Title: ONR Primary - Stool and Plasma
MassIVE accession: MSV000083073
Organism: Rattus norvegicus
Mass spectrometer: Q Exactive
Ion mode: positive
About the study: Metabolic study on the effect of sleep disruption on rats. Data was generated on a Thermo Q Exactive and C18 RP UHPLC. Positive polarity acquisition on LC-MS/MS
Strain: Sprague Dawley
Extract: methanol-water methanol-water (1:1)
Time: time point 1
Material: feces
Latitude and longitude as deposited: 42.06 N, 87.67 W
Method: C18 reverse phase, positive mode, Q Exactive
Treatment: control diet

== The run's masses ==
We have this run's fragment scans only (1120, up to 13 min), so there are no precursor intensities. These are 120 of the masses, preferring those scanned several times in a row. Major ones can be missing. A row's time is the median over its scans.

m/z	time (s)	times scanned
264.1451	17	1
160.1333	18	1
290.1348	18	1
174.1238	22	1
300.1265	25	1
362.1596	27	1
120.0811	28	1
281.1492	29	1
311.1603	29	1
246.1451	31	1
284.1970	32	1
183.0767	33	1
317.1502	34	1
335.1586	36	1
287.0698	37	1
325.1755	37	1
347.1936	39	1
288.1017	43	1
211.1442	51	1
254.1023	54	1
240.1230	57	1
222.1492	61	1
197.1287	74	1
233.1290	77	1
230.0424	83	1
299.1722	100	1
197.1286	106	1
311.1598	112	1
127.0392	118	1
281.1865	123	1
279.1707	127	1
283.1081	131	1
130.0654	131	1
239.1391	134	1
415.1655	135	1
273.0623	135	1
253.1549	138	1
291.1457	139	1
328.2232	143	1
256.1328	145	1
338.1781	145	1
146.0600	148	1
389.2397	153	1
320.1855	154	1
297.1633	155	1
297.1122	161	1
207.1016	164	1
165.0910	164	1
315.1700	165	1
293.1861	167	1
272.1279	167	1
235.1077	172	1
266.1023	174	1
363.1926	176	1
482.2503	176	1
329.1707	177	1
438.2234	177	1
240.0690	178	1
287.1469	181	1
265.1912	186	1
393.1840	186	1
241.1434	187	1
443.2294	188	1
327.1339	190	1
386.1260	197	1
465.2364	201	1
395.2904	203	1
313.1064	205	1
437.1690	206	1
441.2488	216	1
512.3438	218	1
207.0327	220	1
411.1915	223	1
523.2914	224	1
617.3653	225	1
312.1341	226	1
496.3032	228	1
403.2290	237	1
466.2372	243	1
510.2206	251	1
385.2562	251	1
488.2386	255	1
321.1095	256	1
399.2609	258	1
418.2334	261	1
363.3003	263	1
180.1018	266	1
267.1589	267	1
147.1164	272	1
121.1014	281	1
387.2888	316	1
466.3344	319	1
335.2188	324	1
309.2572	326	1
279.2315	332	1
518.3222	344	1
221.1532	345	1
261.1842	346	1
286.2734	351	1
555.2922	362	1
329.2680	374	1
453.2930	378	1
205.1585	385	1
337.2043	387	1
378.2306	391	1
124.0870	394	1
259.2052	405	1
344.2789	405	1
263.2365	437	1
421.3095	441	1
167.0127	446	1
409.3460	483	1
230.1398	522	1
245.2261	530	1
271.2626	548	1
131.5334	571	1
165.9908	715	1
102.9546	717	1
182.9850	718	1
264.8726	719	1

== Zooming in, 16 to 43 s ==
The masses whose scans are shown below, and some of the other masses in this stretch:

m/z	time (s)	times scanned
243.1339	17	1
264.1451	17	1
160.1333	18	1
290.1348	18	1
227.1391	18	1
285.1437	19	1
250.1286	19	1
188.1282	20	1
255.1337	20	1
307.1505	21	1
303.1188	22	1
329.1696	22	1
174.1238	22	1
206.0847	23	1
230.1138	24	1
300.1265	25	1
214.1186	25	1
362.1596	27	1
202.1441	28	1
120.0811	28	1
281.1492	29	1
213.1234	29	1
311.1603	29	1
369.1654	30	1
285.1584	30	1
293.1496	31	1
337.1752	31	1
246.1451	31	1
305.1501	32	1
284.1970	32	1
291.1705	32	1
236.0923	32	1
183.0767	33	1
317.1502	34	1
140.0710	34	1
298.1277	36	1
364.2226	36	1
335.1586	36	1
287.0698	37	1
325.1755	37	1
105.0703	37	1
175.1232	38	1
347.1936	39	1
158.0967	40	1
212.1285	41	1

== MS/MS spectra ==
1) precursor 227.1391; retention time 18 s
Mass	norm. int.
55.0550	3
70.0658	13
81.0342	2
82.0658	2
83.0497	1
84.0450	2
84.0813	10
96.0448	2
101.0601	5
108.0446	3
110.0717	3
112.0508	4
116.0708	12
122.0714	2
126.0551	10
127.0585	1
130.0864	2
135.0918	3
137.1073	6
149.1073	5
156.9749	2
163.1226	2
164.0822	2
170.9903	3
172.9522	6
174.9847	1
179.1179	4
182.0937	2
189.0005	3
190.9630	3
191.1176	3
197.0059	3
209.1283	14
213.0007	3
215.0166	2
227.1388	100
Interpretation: Ion C11H19N2O3+, likely [M+H]+ of C11H18N2O3; structure open. (p = 0.76).
Assigned peaks:
  227.1388: C11H19N2O3+ (precursor)
  209.1283: C11H17N2O2+ (H2O lost)
  191.1176: C11H15N2O+ (2 H2O lost)
  182.0937: C10H14O3+•
  179.1179: C10H15N2O+ (CH4O2 lost)
  163.1226: C10H15N2+ (CH2O2 + H2O lost)
  149.1073: C9H13N2+ (C2H6O3 lost)
  137.1073: C8H13N2+ (C3H6O3 lost)
  135.0918: C8H11N2+ (C3H8O3 lost)
  130.0864: C6H12NO2+ (C5H7NO lost)
  126.0551: C6H8NO2+
  116.0708: C5H10NO2+
  108.0446: C6H6NO+
  101.0601: C5H9O2+
  96.0448: C5H6NO+
  84.0813: C5H10N+
  84.0450: C4H6NO+
  83.0497: C5H7O+
  82.0658: C5H8N+
  81.0342: C5H5O+
  70.0658: C4H8N+
  55.0550: C4H7+

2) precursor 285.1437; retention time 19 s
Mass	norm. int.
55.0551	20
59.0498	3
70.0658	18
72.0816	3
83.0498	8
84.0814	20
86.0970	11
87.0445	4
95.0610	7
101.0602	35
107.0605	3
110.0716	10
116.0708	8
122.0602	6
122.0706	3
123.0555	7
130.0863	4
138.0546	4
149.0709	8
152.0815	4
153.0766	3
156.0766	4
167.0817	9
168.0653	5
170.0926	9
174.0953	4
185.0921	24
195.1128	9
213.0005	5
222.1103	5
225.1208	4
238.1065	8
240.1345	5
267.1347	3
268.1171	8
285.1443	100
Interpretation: Tentative composition C13H21N2O5+. (p = 0.73).
Assigned peaks:
  285.1443: C13H21N2O5+ (precursor)
  268.1171: C13H18NO5+ (NH3 lost)
  267.1347: C13H19N2O4+ (H2O lost)
  195.1128: C10H15N2O2+ (C3H6O3 lost)
  185.0921: C8H13N2O3+
  168.0653: C8H10NO3+
  167.0817: C8H11N2O2+
  153.0766: C5H13O5+
  149.0709: C8H9N2O+
  138.0546: C7H8NO2+
  130.0863: C6H12NO2+
  123.0555: C6H7N2O+
  122.0602: C7H8NO+
  116.0708: C5H10NO2+
  107.0605: C6H7N2+
  101.0602: C5H9O2+
  95.0610: C5H7N2+
  87.0445: C4H7O2+
  86.0970: C5H12N+
  84.0814: C5H10N+
  83.0498: C5H7O+
  72.0816: C4H10N+
  70.0658: C4H8N+
  59.0498: C3H7O+
  55.0551: C4H7+

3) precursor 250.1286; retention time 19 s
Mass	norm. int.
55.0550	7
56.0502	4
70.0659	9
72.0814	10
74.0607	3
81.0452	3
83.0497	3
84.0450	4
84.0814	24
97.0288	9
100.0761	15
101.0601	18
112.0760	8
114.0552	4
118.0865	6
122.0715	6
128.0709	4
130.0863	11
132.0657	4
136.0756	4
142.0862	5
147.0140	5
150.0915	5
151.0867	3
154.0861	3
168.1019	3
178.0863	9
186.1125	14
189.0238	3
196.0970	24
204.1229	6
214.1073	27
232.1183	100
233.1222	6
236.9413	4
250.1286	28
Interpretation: Ion C10H20NO6+, likely [M+H]+ of C10H19NO6; structure open. (p = 0.91).
Assigned peaks:
  250.1286: C10H20NO6+ (precursor)
  232.1183: C10H18NO5+ (H2O lost)
  214.1073: C10H16NO4+ (2 H2O lost)
  204.1229: C9H18NO4+ (CH2O2 lost)
  196.0970: C10H14NO3+ (3 H2O lost)
  186.1125: C9H16NO3+ (CH2O2 + H2O lost)
  178.0863: C10H12NO2+
  150.0915: C9H12NO+
  142.0862: C7H12NO2+
  132.0657: C5H10NO3+
  130.0863: C6H12NO2+
  118.0865: C5H12NO2+
  112.0760: C6H10NO+
  101.0601: C5H9O2+
  100.0761: C5H10NO+
  97.0288: C5H5O2+
  84.0814: C5H10N+
  72.0814: C4H10N+
  70.0659: C4H8N+
  55.0550: C4H7+
Chance of each structure for C10H19NO6 [M+H]+:
  CC(C)C(NCC1(O)OCC(O)C1O)C(=O)O (in silico): 0.12
  CC(C)C(NCC(=O)C(O)C(O)CO)C(=O)O: 0.08
  something else: 0.80

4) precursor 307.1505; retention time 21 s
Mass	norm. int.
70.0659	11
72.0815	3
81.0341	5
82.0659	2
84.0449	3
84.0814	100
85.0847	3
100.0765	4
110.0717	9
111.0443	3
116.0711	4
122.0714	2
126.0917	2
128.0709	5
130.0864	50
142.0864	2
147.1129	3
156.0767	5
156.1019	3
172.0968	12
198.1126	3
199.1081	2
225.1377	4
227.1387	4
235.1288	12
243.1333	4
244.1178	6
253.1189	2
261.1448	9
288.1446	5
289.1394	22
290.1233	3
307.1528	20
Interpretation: Ion C12H23N2O7+, likely [M+H]+ of C12H22N2O7; structure open. (p = 0.98). Likely class: Carboxylic acids and derivatives.
Assigned peaks:
  307.1528: C12H23N2O7+ (precursor)
  289.1394: C12H21N2O6+ (H2O lost)
  261.1448: C11H21N2O5+ (CH2O2 lost)
  244.1178: C11H18NO5+ (CH5NO2 lost)
  235.1288: C9H19N2O5+ (C3H4O2 lost)
  227.1387: C11H19N2O3+ (CH4O4 lost)
  172.0968: C8H14NO3+
  130.0864: C6H12NO2+
  128.0709: C6H10NO2+
  84.0814: C5H10N+
  81.0341: C5H5O+
  70.0659: C4H8N+

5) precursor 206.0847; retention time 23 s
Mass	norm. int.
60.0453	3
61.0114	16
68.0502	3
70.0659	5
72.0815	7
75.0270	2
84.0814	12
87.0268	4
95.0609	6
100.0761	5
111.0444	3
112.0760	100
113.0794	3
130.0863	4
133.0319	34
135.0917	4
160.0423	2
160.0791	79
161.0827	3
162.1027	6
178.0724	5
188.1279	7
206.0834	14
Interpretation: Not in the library, but it fragments like Methionine (CSCCC(N)C(=O)O) offset by +56.0262 = +C3H4O. Ion C8H16NO3S+, neutral C8H15NO3S. The link is tentative.
Assigned peaks:
  206.0834: C8H16NO3S+ (precursor)
  160.0791: C7H14NOS+ (CH2O2 lost)
  133.0319: C5H9O2S+ (C3H7NO lost)
  112.0760: C6H10NO+ (C2H6O2S lost)
  100.0761: C5H10NO+
  87.0268: C4H7S+
  75.0270: C3H7S+
  70.0659: C4H8N+
  61.0114: C2H5S+

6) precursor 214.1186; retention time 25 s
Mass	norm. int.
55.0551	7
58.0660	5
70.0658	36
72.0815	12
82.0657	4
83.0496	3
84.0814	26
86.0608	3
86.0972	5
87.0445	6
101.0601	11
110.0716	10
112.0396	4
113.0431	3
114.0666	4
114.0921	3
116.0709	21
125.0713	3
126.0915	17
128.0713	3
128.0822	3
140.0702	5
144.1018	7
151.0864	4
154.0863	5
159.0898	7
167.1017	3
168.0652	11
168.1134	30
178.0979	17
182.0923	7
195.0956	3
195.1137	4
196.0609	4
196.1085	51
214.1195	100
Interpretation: Ion C9H16N3O3+, likely [M+H]+ of C9H15N3O3; structure open. (p = 0.88).
Assigned peaks:
  214.1195: C9H16N3O3+ (precursor)
  196.1085: C9H14N3O2+ (H2O lost)
  182.0923: C8H12N3O2+ (CH4O lost)
  178.0979: C9H12N3O+ (2 H2O lost)
  168.1134: C8H14N3O+ (CH2O2 lost)
  168.0652: C8H10NO3+ (CH6N2 lost)
  154.0863: C8H12NO2+ (CH4N2O lost)
  151.0864: C8H11N2O+ (CH5NO2 lost)
  144.1018: C7H14NO2+ (C2H2N2O lost)
  140.0702: C7H10NO2+ (C2H6N2O lost)
  128.0822: C5H10N3O+ (C4H6O2 lost)
  128.0713: C6H10NO2+ (C3H6N2O lost)
  126.0915: C7H12NO+ (C2H4N2O2 lost)
  125.0713: C6H9N2O+ (C3H7NO2 lost)
  116.0709: C5H10NO2+ (C4H6N2O lost)
  114.0921: C6H12NO+
  114.0666: C4H8N3O+
  112.0396: C5H6NO2+
  110.0716: C5H8N3+
  101.0601: C5H9O2+
  87.0445: C4H7O2+
  86.0972: C5H12N+
  86.0608: C4H8NO+
  84.0814: C5H10N+
  83.0496: C5H7O+
  82.0657: C5H8N+
  72.0815: C4H10N+
  70.0658: C4H8N+
  58.0660: C3H8N+
  55.0551: C4H7+
Chance of each structure for C9H15N3O3 [M+H]+:
  CC(C)C(NC(=O)C=CC(=N)N)C(=O)O (in silico): 0.08
  CC(CO)NC(Cc1cnc[nH]1)C(=O)O: 0.03
  something else: 0.89

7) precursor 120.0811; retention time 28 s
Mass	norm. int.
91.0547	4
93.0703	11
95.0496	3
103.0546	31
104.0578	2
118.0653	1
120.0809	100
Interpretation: Ion formula C8H10N+; adduct and structure open. (p = 1.00).
Assigned peaks:
  120.0809: C8H10N+ (precursor)
  103.0546: C8H7+ (NH3 lost)
  93.0703: C7H9+ (HCN lost)
  91.0547: C7H7+ (CH3N lost)

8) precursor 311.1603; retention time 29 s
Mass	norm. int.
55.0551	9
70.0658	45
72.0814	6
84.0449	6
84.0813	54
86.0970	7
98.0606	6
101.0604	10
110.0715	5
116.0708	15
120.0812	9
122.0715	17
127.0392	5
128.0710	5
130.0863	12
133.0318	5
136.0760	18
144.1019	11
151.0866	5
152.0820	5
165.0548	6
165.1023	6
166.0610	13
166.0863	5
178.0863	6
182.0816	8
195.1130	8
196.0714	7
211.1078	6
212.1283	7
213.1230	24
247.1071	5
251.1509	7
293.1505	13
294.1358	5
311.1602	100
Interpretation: Ion C15H23N2O5+, likely [M+H]+ of C15H22N2O5; structure open. (p = 0.75).
Assigned peaks:
  311.1602: C15H23N2O5+ (precursor)
  293.1505: C15H21N2O4+ (H2O lost)
  251.1509: C14H21NO3+•
  247.1071: C13H15N2O3+
  213.1230: C10H17N2O3+ (C5H6O2 lost)
  212.1283: C11H18NO3+ (C4H5NO2 lost)
  211.1078: C10H15N2O3+
  195.1130: C10H15N2O2+
  182.0816: C9H12NO3+
  178.0863: C10H12NO2+
  166.0863: C9H12NO2+
  165.1023: C9H13N2O+
  165.0548: C9H9O3+
  151.0866: C8H11N2O+
  144.1019: C7H14NO2+
  136.0760: C8H10NO+
  130.0863: C6H12NO2+
  128.0710: C6H10NO2+
  127.0392: C6H7O3+
  120.0812: C8H10N+
  116.0708: C5H10NO2+
  101.0604: C5H9O2+
  98.0606: C5H8NO+
  86.0970: C5H12N+
  84.0813: C5H10N+
  84.0449: C4H6NO+
  72.0814: C4H10N+
  70.0658: C4H8N+
  55.0551: C4H7+
Chance of each structure for C15H22N2O5 [M+H]+:
  NCCCCC(NC(Cc1ccc(O)cc1)C(=O)O)C(=O)O: 0.11
  something else: 0.89

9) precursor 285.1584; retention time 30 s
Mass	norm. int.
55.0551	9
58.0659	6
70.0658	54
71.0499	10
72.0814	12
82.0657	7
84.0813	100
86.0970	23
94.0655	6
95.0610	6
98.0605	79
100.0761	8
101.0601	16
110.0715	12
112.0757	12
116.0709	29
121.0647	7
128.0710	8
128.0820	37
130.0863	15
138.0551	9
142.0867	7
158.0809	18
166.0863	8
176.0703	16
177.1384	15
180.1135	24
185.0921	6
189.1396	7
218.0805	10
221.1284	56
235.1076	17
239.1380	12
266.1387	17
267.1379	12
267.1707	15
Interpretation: Ranked ion formulas (unconfirmed): C17H21N2O2+, score 0.09. Low-mass fragments fit 142.0867 C7H12NO2+, 138.0551 C7H8NO2+, 130.0863 C6H12NO2+, 128.0710 C6H10NO2+, 116.0709 C5H10NO2+, 112.0757 C6H10NO+, 110.0715 C5H8N3+, 101.0601 C5H9O2+, 100.0761 C5H10NO+, 98.0605 C5H8NO+, 95.0610 C5H7N2+, 94.0655 C6H8N+, 86.0970 C5H12N+, 84.0813 C5H10N+, 82.0657 C5H8N+, 72.0814 C4H10N+, 71.0499 C4H7O+, 70.0658 C4H8N+, 58.0659 C3H8N+. Often a marker: 86.0970 (leucine or isoleucine immonium), 84.0813 (lysine or pipecolate immonium), 70.0658 (proline immonium); isomers are possible.

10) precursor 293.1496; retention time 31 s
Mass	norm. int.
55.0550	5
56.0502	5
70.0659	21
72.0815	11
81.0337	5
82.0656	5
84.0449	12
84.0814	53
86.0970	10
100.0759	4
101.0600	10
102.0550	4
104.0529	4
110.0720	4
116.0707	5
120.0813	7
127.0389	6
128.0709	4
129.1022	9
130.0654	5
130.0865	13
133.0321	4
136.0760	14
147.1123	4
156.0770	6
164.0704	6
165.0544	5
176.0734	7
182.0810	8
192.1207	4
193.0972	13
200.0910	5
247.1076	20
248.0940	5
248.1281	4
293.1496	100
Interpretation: Comes out with scan 8, and the two masses fit one molecule, C15H22N2O5, as [M+H]+ there and [M+H-H2O]+ here. So this ion is probably C15H21N2O4+.
Assigned peaks:
  293.1496: C15H21N2O4+ (precursor)
  248.1281: C14H18NO3+ (CH3NO lost)
  247.1076: C13H15N2O3+ (C2H6O lost)
  200.0910: C9H14NO4+ (C6H7N lost)
  193.0972: C10H13N2O2+
  182.0810: C9H12NO3+
  165.0544: C9H9O3+
  164.0704: C9H10NO2+
  147.1123: C6H15N2O2+
  136.0760: C8H10NO+
  130.0865: C6H12NO2+
  130.0654: C9H8N+
  129.1022: C6H13N2O+
  128.0709: C6H10NO2+
  127.0389: C6H7O3+
  120.0813: C8H10N+
  116.0707: C5H10NO2+
  102.0550: C4H8NO2+
  101.0600: C5H9O2+
  100.0759: C5H10NO+
  86.0970: C5H12N+
  84.0814: C5H10N+
  84.0449: C4H6NO+
  82.0656: C5H8N+
  81.0337: C5H5O+
  72.0815: C4H10N+
  70.0659: C4H8N+
  56.0502: C3H6N+
  55.0550: C4H7+

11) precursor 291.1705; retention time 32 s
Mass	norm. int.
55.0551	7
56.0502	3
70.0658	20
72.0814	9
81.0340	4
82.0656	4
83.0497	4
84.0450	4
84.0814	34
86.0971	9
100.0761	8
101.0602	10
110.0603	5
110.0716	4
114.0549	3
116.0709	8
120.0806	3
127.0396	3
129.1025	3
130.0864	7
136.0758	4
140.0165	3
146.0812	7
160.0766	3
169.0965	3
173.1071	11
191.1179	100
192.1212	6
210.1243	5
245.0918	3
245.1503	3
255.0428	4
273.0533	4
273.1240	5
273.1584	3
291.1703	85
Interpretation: Tentative composition C16H23N2O3+. (p = 0.65).
Assigned peaks:
  291.1703: C16H23N2O3+ (precursor)
  191.1179: C11H15N2O+
  173.1071: C11H13N2+
  146.0812: C6H12NO3+
  130.0864: C6H12NO2+
  116.0709: C5H10NO2+
  110.0603: C6H8NO+
  101.0602: C5H9O2+
  100.0761: C5H10NO+
  86.0971: C5H12N+
  84.0814: C5H10N+
  72.0814: C4H10N+
  70.0658: C4H8N+
  55.0551: C4H7+

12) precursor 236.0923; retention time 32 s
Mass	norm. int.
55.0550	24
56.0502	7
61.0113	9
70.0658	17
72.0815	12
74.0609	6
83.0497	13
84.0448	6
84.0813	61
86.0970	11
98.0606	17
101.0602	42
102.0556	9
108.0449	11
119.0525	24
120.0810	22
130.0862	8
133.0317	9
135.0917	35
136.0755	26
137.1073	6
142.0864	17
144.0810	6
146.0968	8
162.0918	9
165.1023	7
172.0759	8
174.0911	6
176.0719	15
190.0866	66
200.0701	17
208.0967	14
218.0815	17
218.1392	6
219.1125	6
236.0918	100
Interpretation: Tentative composition C12H14NO4+. (p = 0.87).
Assigned peaks:
  236.0918: C12H14NO4+ (precursor)
  218.0815: C12H12NO3+ (H2O lost)
  208.0967: C11H14NO3+ (CO lost)
  200.0701: C12H10NO2+ (2 H2O lost)
  190.0866: C11H12NO2+ (CH2O2 lost)
  174.0911: C11H12NO+ (CH2O3 lost)
  172.0759: C11H10NO+ (CH2O2 + H2O lost)
  162.0918: C10H12NO+ (C2H2O3 lost)
  146.0968: C10H12N+ (C2H2O4 lost)
  144.0810: C10H10N+ (C2H4O4 lost)
  136.0755: C8H10NO+
  120.0810: C8H10N+
  108.0449: C6H6NO+
  102.0556: C4H8NO2+
  101.0602: C5H9O2+
  98.0606: C5H8NO+
  84.0813: C5H10N+
  84.0448: C4H6NO+
  83.0497: C5H7O+
  74.0609: C3H8NO+
  72.0815: C4H10N+
  70.0658: C4H8N+
  56.0502: C3H6N+
  55.0550: C4H7+

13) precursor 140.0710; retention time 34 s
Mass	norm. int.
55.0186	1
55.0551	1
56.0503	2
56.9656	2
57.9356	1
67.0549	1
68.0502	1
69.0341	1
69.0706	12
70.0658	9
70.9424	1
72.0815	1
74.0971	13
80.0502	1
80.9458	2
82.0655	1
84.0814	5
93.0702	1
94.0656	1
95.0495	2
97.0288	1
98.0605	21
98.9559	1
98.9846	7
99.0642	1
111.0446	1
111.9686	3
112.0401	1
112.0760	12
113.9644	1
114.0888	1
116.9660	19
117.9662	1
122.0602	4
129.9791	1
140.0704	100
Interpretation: Ion formula C7H10NO2+; adduct and structure open. (p = 0.92).
Assigned peaks:
  140.0704: C7H10NO2+ (precursor)
  122.0602: C7H8NO+ (H2O lost)
  112.0760: C6H10NO+ (CO lost)
  112.0401: C5H6NO2+ (C2H4 lost)
  98.0605: C5H8NO+ (C2H2O lost)
  95.0495: C6H7O+ (CH3NO lost)
  94.0656: C6H8N+ (CH2O2 lost)
  84.0814: C5H10N+ (C2O2 lost)
  82.0655: C5H8N+ (C2H2O2 lost)
  70.0658: C4H8N+ (C3H2O2 lost)
  69.0706: C5H9+ (C2HNO2 lost)
  69.0341: C4H5O+ (C3H5NO lost)
  56.0503: C3H6N+ (C4H4O2 lost)
  55.0551: C4H7+ (C3H3NO2 lost)

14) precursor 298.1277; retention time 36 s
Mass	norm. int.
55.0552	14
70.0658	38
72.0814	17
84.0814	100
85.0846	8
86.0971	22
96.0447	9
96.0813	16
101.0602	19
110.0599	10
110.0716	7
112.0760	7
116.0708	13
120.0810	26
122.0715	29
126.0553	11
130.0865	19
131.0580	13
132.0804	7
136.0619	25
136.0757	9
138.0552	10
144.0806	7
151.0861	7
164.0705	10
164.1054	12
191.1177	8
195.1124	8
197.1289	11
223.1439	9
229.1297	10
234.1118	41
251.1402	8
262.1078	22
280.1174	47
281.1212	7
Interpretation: Ion C14H20NO6+, likely [M+H]+ of C14H19NO6; structure open. A better scan would help confirm this. (p = 0.87).
Assigned peaks:
  280.1174: C14H18NO5+ (H2O lost)
  262.1078: C14H16NO4+ (2 H2O lost)
  234.1118: C13H16NO3+ (CH2O2 + H2O lost)
  164.0705: C9H10NO2+
  144.0806: C10H10N+
  138.0552: C7H8NO2+
  136.0757: C8H10NO+
  132.0804: C9H10N+
  130.0865: C6H12NO2+
  126.0553: C6H8NO2+
  120.0810: C8H10N+
  116.0708: C5H10NO2+
  112.0760: C6H10NO+
  110.0599: C6H8NO+
  101.0602: C5H9O2+
  96.0813: C6H10N+
  96.0447: C5H6NO+
  86.0971: C5H12N+
  84.0814: C5H10N+
  72.0814: C4H10N+
  70.0658: C4H8N+
  55.0552: C4H7+
Chance of each structure for C14H19NO6 [M+H]+:
  O=C(O)C(Cc1ccccc1)NCC(=O)C(O)C(O)CO: 0.14
  O=C(O)C(Cc1ccccc1)NCC1(O)OCC(O)C1O: 0.11
  something else: 0.75

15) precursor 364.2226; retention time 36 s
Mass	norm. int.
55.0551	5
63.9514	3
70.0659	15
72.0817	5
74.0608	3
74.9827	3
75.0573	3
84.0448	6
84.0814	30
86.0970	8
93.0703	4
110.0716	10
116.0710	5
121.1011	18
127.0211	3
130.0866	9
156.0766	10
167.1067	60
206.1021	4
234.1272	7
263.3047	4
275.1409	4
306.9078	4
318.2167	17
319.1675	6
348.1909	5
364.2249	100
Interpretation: Tentative composition C19H30N3O4+. (p = 0.82).
Assigned peaks:
  364.2249: C19H30N3O4+ (precursor)
  348.1909: C18H26N3O4+ (CH4 lost)
  318.2167: C18H28N3O2+ (CH2O2 lost)
  234.1272: C17H16N+
  167.1067: C10H15O2+
  156.0766: C6H10N3O2+
  130.0866: C6H12NO2+
  121.1011: C9H13+
  116.0710: C5H10NO2+
  110.0716: C5H8N3+
  93.0703: C7H9+
  86.0970: C5H12N+
  84.0814: C5H10N+
  84.0448: C4H6NO+
  74.0608: C3H8NO+
  72.0817: C4H10N+
  70.0659: C4H8N+
  55.0551: C4H7+

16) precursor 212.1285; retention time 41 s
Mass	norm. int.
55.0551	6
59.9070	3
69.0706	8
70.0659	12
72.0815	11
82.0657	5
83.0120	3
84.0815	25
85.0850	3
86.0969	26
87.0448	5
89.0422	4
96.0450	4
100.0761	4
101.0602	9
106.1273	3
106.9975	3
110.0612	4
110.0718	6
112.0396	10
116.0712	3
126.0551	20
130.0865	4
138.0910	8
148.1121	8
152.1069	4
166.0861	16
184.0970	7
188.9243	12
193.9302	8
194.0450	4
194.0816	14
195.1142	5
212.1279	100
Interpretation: Tentative composition C11H18NO3+. (p = 0.53).
Assigned peaks:
  212.1279: C11H18NO3+ (precursor)
  184.0970: C9H14NO3+ (C2H4 lost)
  166.0861: C9H12NO2+ (C2H6O lost)
  152.1069: C9H14NO+ (C2H4O2 lost)
  148.1121: C10H14N+ (CH2O2 + H2O lost)
  138.0910: C8H12NO+ (C3H6O2 lost)
  130.0865: C6H12NO2+ (C5H6O lost)
  126.0551: C6H8NO2+ (C5H10O lost)
  116.0712: C5H10NO2+ (C6H8O lost)
  112.0396: C5H6NO2+
  101.0602: C5H9O2+
  100.0761: C5H10NO+
  96.0450: C5H6NO+
  87.0448: C4H7O2+
  86.0969: C5H12N+
  84.0815: C5H10N+
  83.0120: C4H3O2+
  82.0657: C5H8N+
  72.0815: C4H10N+
  70.0659: C4H8N+
  69.0706: C5H9+
  55.0551: C4H7+

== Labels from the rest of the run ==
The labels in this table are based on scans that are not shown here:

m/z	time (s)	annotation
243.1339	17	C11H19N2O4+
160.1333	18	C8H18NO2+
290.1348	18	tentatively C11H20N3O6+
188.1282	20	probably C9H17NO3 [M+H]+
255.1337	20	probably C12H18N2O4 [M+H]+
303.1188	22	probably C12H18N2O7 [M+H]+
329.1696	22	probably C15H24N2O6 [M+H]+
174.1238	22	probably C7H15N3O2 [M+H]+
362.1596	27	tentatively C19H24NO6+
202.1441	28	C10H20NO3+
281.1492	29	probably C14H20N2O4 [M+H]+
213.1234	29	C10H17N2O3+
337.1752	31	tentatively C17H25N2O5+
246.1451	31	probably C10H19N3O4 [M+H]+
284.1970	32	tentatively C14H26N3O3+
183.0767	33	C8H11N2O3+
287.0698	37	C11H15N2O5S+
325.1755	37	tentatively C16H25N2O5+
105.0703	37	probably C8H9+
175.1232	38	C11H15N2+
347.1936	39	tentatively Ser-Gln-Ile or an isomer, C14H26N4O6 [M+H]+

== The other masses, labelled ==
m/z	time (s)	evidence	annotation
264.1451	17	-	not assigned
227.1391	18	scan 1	probably C11H18N2O3 [M+H]+
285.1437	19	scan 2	tentatively C13H21N2O5+
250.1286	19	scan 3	probably C10H19NO6 [M+H]+
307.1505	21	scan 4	probably C12H22N2O7 [M+H]+
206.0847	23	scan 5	C8H16NO3S+
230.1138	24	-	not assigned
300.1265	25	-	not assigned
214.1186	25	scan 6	probably C9H15N3O3 [M+H]+
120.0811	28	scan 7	C8H10N+
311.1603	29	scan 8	probably C15H22N2O5 [M+H]+
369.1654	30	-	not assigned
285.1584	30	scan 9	not assigned
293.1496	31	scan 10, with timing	probably [M+H-H2O]+ of the molecule that gives 311.1603 (C15H22N2O5)
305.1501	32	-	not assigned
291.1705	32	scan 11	tentatively C16H23N2O3+
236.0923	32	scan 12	tentatively C12H14NO4+
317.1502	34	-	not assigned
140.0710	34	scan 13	C7H10NO2+
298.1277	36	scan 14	probably C14H19NO6 [M+H]+
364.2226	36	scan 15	tentatively C19H30N3O4+
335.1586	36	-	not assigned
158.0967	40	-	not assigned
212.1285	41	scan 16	tentatively C11H18NO3+

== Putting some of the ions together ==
- At 29 s, 2 masses probably come from one molecule, C15H22N2O5: 311.1603 [M+H]+ and 293.1496 [M+H-H2O]+.